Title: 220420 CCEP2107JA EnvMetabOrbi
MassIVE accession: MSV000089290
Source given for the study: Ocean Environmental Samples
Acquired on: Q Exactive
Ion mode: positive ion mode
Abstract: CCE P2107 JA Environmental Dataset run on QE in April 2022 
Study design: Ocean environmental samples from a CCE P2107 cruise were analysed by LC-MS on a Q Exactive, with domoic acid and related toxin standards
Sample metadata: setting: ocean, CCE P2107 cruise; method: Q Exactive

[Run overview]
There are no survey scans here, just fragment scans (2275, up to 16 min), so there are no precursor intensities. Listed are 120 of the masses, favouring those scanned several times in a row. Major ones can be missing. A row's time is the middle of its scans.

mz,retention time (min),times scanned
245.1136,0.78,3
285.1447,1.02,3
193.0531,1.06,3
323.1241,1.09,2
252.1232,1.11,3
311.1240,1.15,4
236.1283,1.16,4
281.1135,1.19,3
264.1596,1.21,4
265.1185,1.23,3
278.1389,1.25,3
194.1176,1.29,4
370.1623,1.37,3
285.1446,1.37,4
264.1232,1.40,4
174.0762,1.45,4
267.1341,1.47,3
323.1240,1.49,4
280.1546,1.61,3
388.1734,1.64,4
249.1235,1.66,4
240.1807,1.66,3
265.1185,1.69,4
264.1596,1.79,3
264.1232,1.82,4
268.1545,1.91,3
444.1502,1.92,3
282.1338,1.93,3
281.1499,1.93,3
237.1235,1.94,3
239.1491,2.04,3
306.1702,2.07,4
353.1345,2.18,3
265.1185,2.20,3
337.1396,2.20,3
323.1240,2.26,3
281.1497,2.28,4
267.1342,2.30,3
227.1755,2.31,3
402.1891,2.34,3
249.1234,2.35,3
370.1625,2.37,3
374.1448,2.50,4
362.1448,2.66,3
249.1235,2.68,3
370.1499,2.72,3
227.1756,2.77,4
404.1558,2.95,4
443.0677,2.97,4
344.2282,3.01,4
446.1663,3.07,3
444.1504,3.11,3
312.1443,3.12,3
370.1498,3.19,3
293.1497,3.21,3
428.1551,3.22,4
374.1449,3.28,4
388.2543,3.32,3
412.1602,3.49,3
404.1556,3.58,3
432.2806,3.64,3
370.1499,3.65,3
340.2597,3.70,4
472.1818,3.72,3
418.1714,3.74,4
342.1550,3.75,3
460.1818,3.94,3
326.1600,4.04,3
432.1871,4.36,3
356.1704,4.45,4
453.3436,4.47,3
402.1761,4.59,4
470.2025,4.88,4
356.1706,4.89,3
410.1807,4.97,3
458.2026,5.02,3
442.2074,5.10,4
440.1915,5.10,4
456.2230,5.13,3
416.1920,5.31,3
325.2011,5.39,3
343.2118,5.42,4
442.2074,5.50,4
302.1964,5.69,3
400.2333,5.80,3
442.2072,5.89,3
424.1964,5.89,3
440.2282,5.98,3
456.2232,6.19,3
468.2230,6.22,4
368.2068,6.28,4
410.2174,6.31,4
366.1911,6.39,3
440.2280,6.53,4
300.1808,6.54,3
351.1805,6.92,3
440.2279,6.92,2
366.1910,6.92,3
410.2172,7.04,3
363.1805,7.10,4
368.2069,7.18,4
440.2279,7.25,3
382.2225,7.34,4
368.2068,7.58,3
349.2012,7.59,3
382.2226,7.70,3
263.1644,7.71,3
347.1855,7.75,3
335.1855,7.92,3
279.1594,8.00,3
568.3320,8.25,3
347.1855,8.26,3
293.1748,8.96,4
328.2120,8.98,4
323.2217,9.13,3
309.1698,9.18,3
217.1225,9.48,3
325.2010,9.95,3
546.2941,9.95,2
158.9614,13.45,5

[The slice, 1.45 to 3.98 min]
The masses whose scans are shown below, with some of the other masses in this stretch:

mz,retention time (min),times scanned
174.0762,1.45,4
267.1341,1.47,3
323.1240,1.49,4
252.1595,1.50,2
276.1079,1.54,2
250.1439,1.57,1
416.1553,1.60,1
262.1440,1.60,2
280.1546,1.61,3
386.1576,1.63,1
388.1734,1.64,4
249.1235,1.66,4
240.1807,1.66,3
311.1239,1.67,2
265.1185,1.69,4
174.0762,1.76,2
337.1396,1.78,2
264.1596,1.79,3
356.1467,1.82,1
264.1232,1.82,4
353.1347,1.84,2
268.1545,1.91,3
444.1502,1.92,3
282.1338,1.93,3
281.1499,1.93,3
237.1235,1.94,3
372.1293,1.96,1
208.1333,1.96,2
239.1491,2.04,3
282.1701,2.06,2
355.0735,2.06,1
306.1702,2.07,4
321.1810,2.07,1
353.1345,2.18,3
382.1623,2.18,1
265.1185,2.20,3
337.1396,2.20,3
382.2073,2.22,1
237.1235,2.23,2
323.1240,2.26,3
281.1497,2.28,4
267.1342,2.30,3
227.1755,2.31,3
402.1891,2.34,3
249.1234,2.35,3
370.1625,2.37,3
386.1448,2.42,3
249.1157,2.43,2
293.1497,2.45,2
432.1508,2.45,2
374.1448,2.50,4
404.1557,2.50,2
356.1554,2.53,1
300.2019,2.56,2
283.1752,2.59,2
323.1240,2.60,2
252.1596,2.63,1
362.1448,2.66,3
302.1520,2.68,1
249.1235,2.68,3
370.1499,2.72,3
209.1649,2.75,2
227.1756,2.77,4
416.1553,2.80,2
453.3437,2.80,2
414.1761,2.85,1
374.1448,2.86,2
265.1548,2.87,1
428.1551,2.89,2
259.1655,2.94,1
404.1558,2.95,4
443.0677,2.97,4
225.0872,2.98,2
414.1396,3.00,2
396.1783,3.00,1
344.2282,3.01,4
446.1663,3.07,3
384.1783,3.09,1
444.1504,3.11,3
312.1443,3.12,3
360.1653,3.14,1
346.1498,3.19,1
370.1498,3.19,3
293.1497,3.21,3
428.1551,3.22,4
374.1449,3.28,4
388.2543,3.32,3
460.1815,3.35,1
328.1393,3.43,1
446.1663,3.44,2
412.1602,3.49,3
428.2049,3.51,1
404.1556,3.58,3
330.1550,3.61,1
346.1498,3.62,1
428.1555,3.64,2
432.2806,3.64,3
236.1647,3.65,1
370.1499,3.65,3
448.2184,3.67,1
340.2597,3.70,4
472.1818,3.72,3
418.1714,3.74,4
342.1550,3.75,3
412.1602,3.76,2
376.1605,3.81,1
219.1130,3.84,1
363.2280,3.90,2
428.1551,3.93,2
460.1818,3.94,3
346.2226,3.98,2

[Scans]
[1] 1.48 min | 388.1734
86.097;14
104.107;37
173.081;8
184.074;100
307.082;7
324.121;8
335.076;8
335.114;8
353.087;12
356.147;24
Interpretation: Ion C14H31NO9P+, likely [M+H]+ of C14H30NO9P; structure open.
Peak assignments: m/z 356.147 C13H27NO8P+ (loss of CH4O); m/z 324.121 C12H23NO7P+; m/z 184.074 C5H15NO4P+; m/z 173.081 C8H13O4+; m/z 104.107 C5H14NO+; m/z 86.097 C5H12N+

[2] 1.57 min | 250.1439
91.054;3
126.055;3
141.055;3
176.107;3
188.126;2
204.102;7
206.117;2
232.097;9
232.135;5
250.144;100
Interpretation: Composition C14H20NO3+; not identified further.
Peak assignments: m/z 250.144 precursor; m/z 206.117 C12H16NO2+ (loss of C2H4O); m/z 204.102 C12H14NO2+ (loss of C2H6O); m/z 176.107 C11H14NO+ (loss of C3H6O2); m/z 141.055 C7H9O3+; m/z 126.055 C6H8NO2+; m/z 91.054 C7H7+

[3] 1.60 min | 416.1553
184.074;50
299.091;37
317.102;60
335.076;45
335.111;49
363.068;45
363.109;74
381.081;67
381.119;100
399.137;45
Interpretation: Precursor loses H2O + NH3 to 381.119. No confident formula. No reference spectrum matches.

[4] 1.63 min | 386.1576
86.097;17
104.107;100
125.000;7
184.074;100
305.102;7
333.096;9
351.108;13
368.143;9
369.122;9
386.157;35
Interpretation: A weak lead: LPC 6:1;O2, C14H28NO9P, [M+H]+.
Peak assignments: m/z 386.157 precursor; m/z 184.074 C5H15NO4P+; m/z 125.000 C2H6O4P+; m/z 104.107 C5H14NO+; m/z 86.097 C5H12N+

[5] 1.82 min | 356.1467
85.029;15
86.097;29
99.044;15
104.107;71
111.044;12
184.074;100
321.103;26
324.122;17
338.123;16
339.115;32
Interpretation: A weak lead: LPC 5:1;O, C13H26NO8P, [M+H]+.
Peak assignments: m/z 324.122 C12H23NO7P+ (loss of CH4O); m/z 184.074 C5H15NO4P+; m/z 111.044 C6H7O2+; m/z 104.107 C5H14NO+; m/z 99.044 C5H7O2+; m/z 86.097 C5H12N+; m/z 85.029 C4H5O2+

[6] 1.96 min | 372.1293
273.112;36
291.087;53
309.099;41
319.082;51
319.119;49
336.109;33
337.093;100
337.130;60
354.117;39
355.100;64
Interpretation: Composition C16H22NO9+; not identified further.
Peak assignments: m/z 336.109 C16H18NO7+ (loss of 2 H2O); m/z 319.082 C16H15O7+ (loss of 2 H2O + NH3); m/z 291.087 C15H15O6+

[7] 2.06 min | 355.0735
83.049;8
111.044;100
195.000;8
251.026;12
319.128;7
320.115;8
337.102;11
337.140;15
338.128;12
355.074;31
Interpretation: Low-mass fragments fit 111.044 C6H7O2+, 83.049 C5H7O+. Candidate ion formulas, none certain: C19H16O5P+ 0.25; C20H16ClO4+ 0.09. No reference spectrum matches.

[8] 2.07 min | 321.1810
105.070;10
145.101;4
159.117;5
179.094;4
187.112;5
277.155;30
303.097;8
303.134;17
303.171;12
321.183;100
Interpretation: Best ion formula, uncertain: C17H25N2O4+.
Peak assignments: m/z 321.183 precursor; m/z 303.171 C17H23N2O3+ (loss of H2O); m/z 277.155 C15H21N2O3+ (loss of C2H4O); m/z 187.112 C13H15O+; m/z 179.094 C10H13NO2+•; m/z 159.117 C12H15+; m/z 145.101 C11H13+; m/z 105.070 C8H9+

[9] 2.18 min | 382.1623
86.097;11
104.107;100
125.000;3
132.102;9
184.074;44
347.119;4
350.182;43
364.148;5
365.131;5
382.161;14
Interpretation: Candidate ion formulas, none certain: C15H29NO8P+ 0.84. If right, neutral C15H28NO8P, [M+H]+. Under C15H29NO8P+: peaks explained: 184.074 C5H15NO4P+, 132.102 C6H14NO2+, 104.107 C5H14NO+, 86.097 C5H12N+. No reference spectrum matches.

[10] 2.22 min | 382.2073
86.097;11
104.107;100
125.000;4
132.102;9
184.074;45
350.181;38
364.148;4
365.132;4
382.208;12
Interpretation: Precursor loses CH4O to 350.181. Low-mass fragments fit 132.102 C6H14NO2+, 104.107 C5H14NO+, 86.097 C5H12N+. No confident formula. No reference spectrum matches.

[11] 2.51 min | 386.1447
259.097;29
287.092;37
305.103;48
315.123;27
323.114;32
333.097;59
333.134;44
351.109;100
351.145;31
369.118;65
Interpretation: Ion C17H24NO9+, likely [M+NH4]+ of C17H20O9; structure open.
Peak assignments: m/z 369.118 C17H21O9+ (loss of NH3); m/z 333.097 C17H17O7+ (loss of 2 H2O + NH3); m/z 305.103 C16H17O6+; m/z 287.092 C16H15O5+; m/z 259.097 C15H15O4+

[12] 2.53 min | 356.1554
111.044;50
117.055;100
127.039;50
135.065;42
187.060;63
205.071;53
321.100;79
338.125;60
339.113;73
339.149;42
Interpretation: Best ion formula, uncertain: C13H26NO10+. A better scan would help confirm this.

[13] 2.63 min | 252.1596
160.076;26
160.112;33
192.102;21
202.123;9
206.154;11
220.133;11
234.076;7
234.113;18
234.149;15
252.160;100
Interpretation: Ion C14H22NO3+, likely [M+H]+ of C14H21NO3; structure open.
Peak assignments: m/z 252.160 precursor; m/z 234.149 C14H20NO2+ (loss of H2O); m/z 220.133 C13H18NO2+ (loss of CH4O); m/z 206.154 C13H20NO+ (loss of CH2O2); m/z 202.123 C13H16NO+; m/z 192.102 C11H14NO2+ (loss of C3H8O); m/z 160.112 C11H14N+ (loss of C3H8O3)

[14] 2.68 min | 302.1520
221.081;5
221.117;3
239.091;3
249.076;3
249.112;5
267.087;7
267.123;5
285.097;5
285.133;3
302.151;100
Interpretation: Likely calcium adduct ion: CaC12H26N2O4+.

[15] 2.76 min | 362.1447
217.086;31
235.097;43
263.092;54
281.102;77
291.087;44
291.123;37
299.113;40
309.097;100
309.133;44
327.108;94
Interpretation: Ion C15H24NO9+, likely [M+NH4]+ of C15H20O9; structure open.
Peak assignments: m/z 327.108 C15H19O8+ (loss of H2O + NH3); m/z 309.097 C15H17O7+ (loss of 2 H2O + NH3); m/z 299.113 C14H19O7+ (loss of CH5NO2); m/z 291.087 C15H15O6+; m/z 281.102 C14H17O6+; m/z 263.092 C14H15O5+; m/z 235.097 C13H15O4+; m/z 217.086 C13H13O3+

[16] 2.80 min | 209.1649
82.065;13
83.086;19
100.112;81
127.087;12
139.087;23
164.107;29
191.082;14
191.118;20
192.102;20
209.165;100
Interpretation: Composition C12H21N2O+; not identified further.
Peak assignments: m/z 209.165 precursor; m/z 164.107 C10H14NO+ (loss of C2H7N); m/z 139.087 C7H11N2O+ (loss of C5H10); m/z 127.087 C6H11N2O+ (loss of C6H10); m/z 100.112 C6H14N+; m/z 83.086 C6H11+; m/z 82.065 C5H8N+

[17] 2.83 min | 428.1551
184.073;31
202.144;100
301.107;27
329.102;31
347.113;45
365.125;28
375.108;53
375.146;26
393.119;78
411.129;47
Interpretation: Level 4: C19H26NO10+.
Peak assignments: m/z 411.129 C19H23O10+ (loss of NH3); m/z 393.119 C19H21O9+ (loss of H2O + NH3); m/z 375.108 C19H19O8+ (loss of 2 H2O + NH3); m/z 347.113 C18H19O7+; m/z 329.102 C18H17O6+; m/z 301.107 C17H17O5+; m/z 202.144 C10H20NO3+

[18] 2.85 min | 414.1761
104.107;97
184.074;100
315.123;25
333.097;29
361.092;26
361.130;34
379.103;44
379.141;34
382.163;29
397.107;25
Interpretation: Low-mass fragments fit 104.107 C5H14NO+. No confident formula. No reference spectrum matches.

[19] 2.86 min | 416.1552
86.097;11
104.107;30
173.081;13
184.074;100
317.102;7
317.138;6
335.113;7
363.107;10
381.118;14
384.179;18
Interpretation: Precursor loses H2O + NH3 to 381.118. Candidate ion formulas, none certain: C18H26NO10+ 0.84. Under C18H26NO10+: fragments: 381.118 C18H21O9+, 363.107 C18H19O8+, 335.113 C17H19O7+, 317.102 C17H17O6+, 173.081 C8H13O4+. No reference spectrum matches.

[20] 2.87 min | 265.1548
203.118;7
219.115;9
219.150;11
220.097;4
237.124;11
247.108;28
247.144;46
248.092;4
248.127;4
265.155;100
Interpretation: Composition C14H21N2O3+; not identified further.
Peak assignments: m/z 265.155 precursor; m/z 248.127 C14H18NO3+ (loss of NH3); m/z 247.144 C14H19N2O2+ (loss of H2O); m/z 237.124 C12H17N2O3+ (loss of C2H4); m/z 220.097 C12H14NO3+ (loss of C2H7N); m/z 219.150 C13H19N2O+ (loss of CH2O2); m/z 203.118 C12H15N2O+ (loss of C2H6O2)

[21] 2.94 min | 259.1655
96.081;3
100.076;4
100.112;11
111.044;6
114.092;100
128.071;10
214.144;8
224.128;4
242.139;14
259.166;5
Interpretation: Ion C12H23N2O4+, likely [M+H]+ of C12H22N2O4; structure open. Class: Fatty Acyls.
Peak assignments: m/z 259.166 precursor; m/z 242.139 C12H20NO4+ (loss of NH3); m/z 224.128 C12H18NO3+ (loss of H2O + NH3); m/z 214.144 C11H20NO3+ (loss of CH3NO); m/z 128.071 C6H10NO2+; m/z 114.092 C6H12NO+; m/z 111.044 C6H7O2+; m/z 100.112 C6H14N+
Ranked candidates for C12H22N2O4 [M+H]+: NC(=O)CCCCC(=O)NCCCCCC(=O)O (in silico) 0.11; something else 0.89

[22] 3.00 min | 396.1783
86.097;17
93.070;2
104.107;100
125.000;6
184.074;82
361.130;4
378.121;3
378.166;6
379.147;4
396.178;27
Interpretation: A weak lead: LPC 8:2;O, C16H30NO8P, [M+H]+.
Peak assignments: m/z 396.178 precursor; m/z 184.074 C5H15NO4P+; m/z 125.000 C2H6O4P+; m/z 104.107 C5H14NO+; m/z 86.097 C5H12N+

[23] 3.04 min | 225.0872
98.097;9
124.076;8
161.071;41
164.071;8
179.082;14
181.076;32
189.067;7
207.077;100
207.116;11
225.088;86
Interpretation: Ion C10H13N2O4+, likely [M+H]+ of C10H12N2O4; structure open.
Peak assignments: m/z 225.088 precursor; m/z 207.077 C10H11N2O3+ (loss of H2O); m/z 189.067 C10H9N2O2+ (loss of 2 H2O); m/z 179.082 C9H11N2O2+ (loss of CH2O2); m/z 164.071 C9H10NO2+ (loss of CH3NO2); m/z 161.071 C9H9N2O+ (loss of CH2O2 + H2O); m/z 124.076 C7H10NO+

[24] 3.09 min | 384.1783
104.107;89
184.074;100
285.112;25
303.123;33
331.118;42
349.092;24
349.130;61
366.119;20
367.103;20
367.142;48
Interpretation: Low-mass fragments fit 104.107 C5H14NO+. No confident formula. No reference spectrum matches.

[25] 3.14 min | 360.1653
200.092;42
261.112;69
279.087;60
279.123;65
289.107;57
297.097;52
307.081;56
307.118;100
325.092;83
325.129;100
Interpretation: Composition C16H26NO8+; not identified further.
Peak assignments: m/z 325.129 C16H21O7+ (loss of H2O + NH3); m/z 307.118 C16H19O6+ (loss of 2 H2O + NH3); m/z 297.097 C14H17O7+; m/z 289.107 C16H17O5+; m/z 279.123 C15H19O5+; m/z 279.087 C14H15O6+; m/z 261.112 C15H17O4+; m/z 200.092 C9H14NO4+

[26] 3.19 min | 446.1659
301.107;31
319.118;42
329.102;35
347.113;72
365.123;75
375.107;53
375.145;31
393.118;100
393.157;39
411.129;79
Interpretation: Ion C19H28NO11+, likely [M+NH4]+ of C19H24O11; structure open.
Peak assignments: m/z 411.129 C19H23O10+ (loss of H2O + NH3); m/z 393.118 C19H21O9+ (loss of 2 H2O + NH3); m/z 375.107 C19H19O8+; m/z 365.123 C18H21O8+; m/z 347.113 C18H19O7+; m/z 329.102 C18H17O6+; m/z 319.118 C17H19O6+; m/z 301.107 C17H17O5+

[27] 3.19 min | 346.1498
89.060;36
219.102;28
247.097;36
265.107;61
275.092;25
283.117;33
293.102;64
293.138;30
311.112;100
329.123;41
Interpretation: Ion C15H24NO8+, likely [M+NH4]+ of C15H20O8; structure open.
Peak assignments: m/z 329.123 C15H21O8+ (loss of NH3); m/z 311.112 C15H19O7+ (loss of H2O + NH3); m/z 293.102 C15H17O6+ (loss of 2 H2O + NH3); m/z 283.117 C14H19O6+ (loss of CH5NO2); m/z 275.092 C15H15O5+; m/z 265.107 C14H17O5+; m/z 247.097 C14H15O4+; m/z 219.102 C13H15O3+; m/z 89.060 C4H9O2+

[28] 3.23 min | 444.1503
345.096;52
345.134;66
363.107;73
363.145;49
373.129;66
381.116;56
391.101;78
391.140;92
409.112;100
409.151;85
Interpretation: Ion C19H26NO11+, likely [M+NH4]+ of C19H22O11; structure open.
Peak assignments: m/z 409.112 C19H21O10+ (loss of H2O + NH3); m/z 363.107 C18H19O8+; m/z 345.096 C18H17O7+

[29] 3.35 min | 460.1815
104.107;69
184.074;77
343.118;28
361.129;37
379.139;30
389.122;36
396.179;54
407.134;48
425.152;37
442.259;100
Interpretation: Low-mass fragments fit 104.107 C5H14NO+. No confident formula. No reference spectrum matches.

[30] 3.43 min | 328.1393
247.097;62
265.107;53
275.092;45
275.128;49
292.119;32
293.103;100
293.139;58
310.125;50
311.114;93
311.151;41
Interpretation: Composition C15H22NO7+; not identified further.
Peak assignments: m/z 311.114 C15H19O7+ (loss of NH3); m/z 293.103 C15H17O6+ (loss of H2O + NH3); m/z 292.119 C15H18NO5+ (loss of 2 H2O); m/z 275.092 C15H15O5+ (loss of 2 H2O + NH3); m/z 265.107 C14H17O5+ (loss of CH5NO2); m/z 247.097 C14H15O4+

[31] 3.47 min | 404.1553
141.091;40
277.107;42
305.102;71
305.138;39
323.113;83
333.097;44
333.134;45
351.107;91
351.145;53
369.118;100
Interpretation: Ion C17H26NO10+, likely [M+NH4]+ of C17H22O10; structure open.
Peak assignments: m/z 369.118 C17H21O9+ (loss of H2O + NH3); m/z 351.107 C17H19O8+ (loss of 2 H2O + NH3); m/z 333.097 C17H17O7+; m/z 323.113 C16H19O7+; m/z 305.102 C16H17O6+; m/z 277.107 C15H17O5+; m/z 141.091 C8H13O2+

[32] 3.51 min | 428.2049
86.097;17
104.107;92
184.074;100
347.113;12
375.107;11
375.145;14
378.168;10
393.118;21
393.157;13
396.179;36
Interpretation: Composition C17H35NO9P+; not identified further. Class: Glycerophospholipids.
Peak assignments: m/z 396.179 C16H31NO8P+ (loss of CH4O); m/z 378.168 C16H29NO7P+; m/z 184.074 C5H15NO4P+; m/z 104.107 C5H14NO+; m/z 86.097 C5H12N+

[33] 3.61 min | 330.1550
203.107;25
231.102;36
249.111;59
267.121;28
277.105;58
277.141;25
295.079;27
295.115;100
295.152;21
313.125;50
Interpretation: Best ion formula, uncertain: C15H24NO7+. This ion alone may not settle the call.

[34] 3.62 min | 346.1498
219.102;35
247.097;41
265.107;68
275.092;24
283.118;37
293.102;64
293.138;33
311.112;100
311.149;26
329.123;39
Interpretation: Ion C15H24NO8+, likely [M+NH4]+ of C15H20O8; structure open.
Peak assignments: m/z 329.123 C15H21O8+ (loss of NH3); m/z 311.112 C15H19O7+ (loss of H2O + NH3); m/z 293.102 C15H17O6+ (loss of 2 H2O + NH3); m/z 283.118 C14H19O6+ (loss of CH5NO2); m/z 275.092 C15H15O5+; m/z 265.107 C14H17O5+; m/z 247.097 C14H15O4+; m/z 219.102 C13H15O3+

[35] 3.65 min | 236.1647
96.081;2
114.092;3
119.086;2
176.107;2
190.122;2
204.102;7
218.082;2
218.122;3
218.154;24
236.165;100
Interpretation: Composition C14H22NO2+; not identified further.
Peak assignments: m/z 236.165 precursor; m/z 218.154 C14H20NO+ (loss of H2O); m/z 190.122 C12H16NO+ (loss of C2H6O); m/z 176.107 C11H14NO+ (loss of C3H8O); m/z 119.086 C9H11+; m/z 114.092 C6H12NO+; m/z 96.081 C6H10N+

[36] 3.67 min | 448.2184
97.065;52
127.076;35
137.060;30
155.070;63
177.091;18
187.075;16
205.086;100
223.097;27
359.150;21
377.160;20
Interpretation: Ion C20H34NO10+, likely [M+NH4]+ of C20H30O10; structure open.
Peak assignments: m/z 377.160 C20H25O7+; m/z 359.150 C20H23O6+; m/z 223.097 C12H15O4+; m/z 205.086 C12H13O3+; m/z 187.075 C12H11O2+; m/z 177.091 C11H13O2+; m/z 155.070 C8H11O3+; m/z 137.060 C8H9O2+; m/z 127.076 C7H11O2+; m/z 97.065 C6H9O+

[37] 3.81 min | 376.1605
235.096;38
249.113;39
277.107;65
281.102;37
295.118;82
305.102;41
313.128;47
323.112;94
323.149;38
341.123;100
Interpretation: Ion C16H26NO9+, likely [M+NH4]+ of C16H22O9; structure open.
Peak assignments: m/z 341.123 C16H21O8+ (loss of H2O + NH3); m/z 323.112 C16H19O7+ (loss of 2 H2O + NH3); m/z 313.128 C15H21O7+ (loss of CH5NO2); m/z 305.102 C16H17O6+; m/z 295.118 C15H19O6+; m/z 281.102 C14H17O6+; m/z 277.107 C15H17O5+; m/z 249.113 C14H17O4+; m/z 235.096 C13H15O4+

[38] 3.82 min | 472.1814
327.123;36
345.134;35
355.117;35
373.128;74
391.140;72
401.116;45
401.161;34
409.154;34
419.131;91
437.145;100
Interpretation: Ion C21H30NO11+, likely [M+NH4]+ of C21H26O11; structure open.
Peak assignments: m/z 437.145 C21H25O10+ (loss of H2O + NH3); m/z 391.140 C20H23O8+; m/z 373.128 C20H21O7+; m/z 355.117 C20H19O6+; m/z 345.134 C19H21O6+; m/z 327.123 C19H19O5+

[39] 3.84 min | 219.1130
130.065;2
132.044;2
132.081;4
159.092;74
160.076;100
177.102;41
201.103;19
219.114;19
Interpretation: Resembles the [M+H]+ spectrum of C5:0 Serotonin (CCCCC(=O)NCCc1c[nH]c2ccc(O)cc12, m/z 261.1598); the precursor differs by -C3H6. So [M+H]+ of C12H14N2O2.
Peak assignments: m/z 219.114 precursor; m/z 201.103 C12H13N2O+ (loss of H2O); m/z 177.102 C10H13N2O+ (loss of C2H2O); m/z 160.076 C10H10NO+ (loss of C2H5NO); m/z 159.092 C10H11N2+ (loss of C2H4O2); m/z 132.081 C9H10N+ (loss of C3H5NO2); m/z 132.044 C8H6NO+ (loss of C4H9NO)

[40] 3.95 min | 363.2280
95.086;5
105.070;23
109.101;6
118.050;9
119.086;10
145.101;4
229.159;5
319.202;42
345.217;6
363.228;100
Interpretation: Composition C20H31N2O4+; not identified further.
Peak assignments: m/z 363.228 precursor; m/z 345.217 C20H29N2O3+ (loss of H2O); m/z 319.202 C18H27N2O3+ (loss of C2H4O); m/z 229.159 C16H21O+; m/z 145.101 C11H13+; m/z 119.086 C9H11+; m/z 118.050 C4H8NO3+; m/z 109.101 C8H13+; m/z 105.070 C8H9+; m/z 95.086 C7H11+

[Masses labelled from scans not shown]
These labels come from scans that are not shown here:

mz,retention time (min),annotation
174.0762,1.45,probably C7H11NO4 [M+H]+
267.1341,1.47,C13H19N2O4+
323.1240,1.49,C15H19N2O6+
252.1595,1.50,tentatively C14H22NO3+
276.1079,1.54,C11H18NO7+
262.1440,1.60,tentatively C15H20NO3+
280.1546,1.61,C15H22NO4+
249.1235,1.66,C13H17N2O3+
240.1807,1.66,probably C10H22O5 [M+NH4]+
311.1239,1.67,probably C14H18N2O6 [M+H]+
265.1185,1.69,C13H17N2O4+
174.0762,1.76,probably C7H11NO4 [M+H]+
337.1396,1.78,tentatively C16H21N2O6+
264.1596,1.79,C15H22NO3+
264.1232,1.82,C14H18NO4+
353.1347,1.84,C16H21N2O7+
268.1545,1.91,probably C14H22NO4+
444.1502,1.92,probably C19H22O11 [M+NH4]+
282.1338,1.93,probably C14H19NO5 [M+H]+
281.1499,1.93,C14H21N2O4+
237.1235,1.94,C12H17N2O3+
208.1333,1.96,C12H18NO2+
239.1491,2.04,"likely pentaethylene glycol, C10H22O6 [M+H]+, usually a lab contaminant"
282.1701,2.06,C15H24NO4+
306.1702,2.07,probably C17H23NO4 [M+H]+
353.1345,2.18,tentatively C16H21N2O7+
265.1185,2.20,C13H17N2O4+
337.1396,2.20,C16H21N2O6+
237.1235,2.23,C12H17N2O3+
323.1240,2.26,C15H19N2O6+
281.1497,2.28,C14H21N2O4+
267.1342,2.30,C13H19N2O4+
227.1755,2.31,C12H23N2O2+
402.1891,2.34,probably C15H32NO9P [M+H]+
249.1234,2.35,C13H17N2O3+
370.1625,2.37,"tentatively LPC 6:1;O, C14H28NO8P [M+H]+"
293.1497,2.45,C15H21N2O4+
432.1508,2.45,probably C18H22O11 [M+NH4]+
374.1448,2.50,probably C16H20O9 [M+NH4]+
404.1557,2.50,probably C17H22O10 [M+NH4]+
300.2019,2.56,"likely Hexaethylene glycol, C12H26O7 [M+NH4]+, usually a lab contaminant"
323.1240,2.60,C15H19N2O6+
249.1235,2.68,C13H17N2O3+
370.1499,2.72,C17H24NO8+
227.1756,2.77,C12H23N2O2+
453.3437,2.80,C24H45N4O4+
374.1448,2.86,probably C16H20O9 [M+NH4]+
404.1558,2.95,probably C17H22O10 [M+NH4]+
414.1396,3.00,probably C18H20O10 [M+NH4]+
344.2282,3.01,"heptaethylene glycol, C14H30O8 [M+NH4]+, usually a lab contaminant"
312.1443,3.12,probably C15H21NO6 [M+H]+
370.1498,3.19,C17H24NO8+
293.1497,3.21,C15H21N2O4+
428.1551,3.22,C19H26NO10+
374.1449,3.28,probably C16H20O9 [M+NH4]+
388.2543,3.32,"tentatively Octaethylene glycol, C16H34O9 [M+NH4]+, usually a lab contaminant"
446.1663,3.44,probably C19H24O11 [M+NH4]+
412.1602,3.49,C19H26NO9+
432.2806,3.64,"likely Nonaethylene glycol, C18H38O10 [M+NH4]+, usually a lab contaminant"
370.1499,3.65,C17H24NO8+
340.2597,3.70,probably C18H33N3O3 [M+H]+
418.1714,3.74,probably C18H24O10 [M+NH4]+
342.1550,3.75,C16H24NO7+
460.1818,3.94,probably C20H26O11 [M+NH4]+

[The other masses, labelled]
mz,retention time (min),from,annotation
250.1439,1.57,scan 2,C14H20NO3+
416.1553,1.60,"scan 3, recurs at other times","no label (perhaps background, or a peak's tail)"
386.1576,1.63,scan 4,"tentatively LPC 6:1;O2, C14H28NO9P [M+H]+"
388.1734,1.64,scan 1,probably C14H30NO9P [M+H]+
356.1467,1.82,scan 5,"tentatively LPC 5:1;O, C13H26NO8P [M+H]+"
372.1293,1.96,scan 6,C16H22NO9+
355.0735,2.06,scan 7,no label
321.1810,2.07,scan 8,tentatively C17H25N2O4+
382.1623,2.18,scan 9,no label
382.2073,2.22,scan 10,no label
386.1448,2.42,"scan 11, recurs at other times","probably C17H20O9 [M+NH4]+ (perhaps background, or a peak's tail)"
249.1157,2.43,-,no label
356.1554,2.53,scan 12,tentatively C13H26NO10+
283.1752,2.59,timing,"probably [M+H]+ of the molecule that gives 300.2019 (likely Hexaethylene glycol), usually a lab contaminant"
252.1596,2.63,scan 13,probably C14H21NO3 [M+H]+
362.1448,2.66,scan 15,probably C15H20O9 [M+NH4]+
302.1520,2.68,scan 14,probably a calcium adduct ion
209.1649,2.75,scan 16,C12H21N2O+
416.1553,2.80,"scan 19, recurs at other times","no label (perhaps background, or a peak's tail)"
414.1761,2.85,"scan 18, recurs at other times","no label (perhaps background, or a peak's tail)"
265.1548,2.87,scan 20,C14H21N2O3+
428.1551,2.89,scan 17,C19H26NO10+
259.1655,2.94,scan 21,probably C12H22N2O4 [M+H]+
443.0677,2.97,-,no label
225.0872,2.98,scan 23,probably C10H12N2O4 [M+H]+
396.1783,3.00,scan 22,"tentatively LPC 8:2;O, C16H30NO8P [M+H]+"
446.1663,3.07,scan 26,probably C19H24O11 [M+NH4]+
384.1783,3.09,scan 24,no label
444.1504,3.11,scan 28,probably C19H22O11 [M+NH4]+
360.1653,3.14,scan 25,C16H26NO8+
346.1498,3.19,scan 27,probably C15H20O8 [M+NH4]+
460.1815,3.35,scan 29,no label
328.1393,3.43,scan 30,C15H22NO7+
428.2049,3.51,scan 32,C17H35NO9P+
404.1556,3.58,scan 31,probably C17H22O10 [M+NH4]+
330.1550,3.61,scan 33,tentatively C15H24NO7+
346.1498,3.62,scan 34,probably C15H20O8 [M+NH4]+
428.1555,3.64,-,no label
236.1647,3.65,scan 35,C14H22NO2+
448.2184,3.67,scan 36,probably C20H30O10 [M+NH4]+
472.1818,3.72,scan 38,probably C21H26O11 [M+NH4]+
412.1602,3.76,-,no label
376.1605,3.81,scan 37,probably C16H22O9 [M+NH4]+
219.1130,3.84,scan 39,probably C12H14N2O2 [M+H]+
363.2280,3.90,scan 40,C20H31N2O4+
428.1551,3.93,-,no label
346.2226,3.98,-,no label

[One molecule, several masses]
- At 2.56 min, 2 masses probably come from one molecule, likely Hexaethylene glycol (C12H26O7), usually a lab contaminant: 300.2019 [M+NH4]+ and 283.1752 [M+H]+.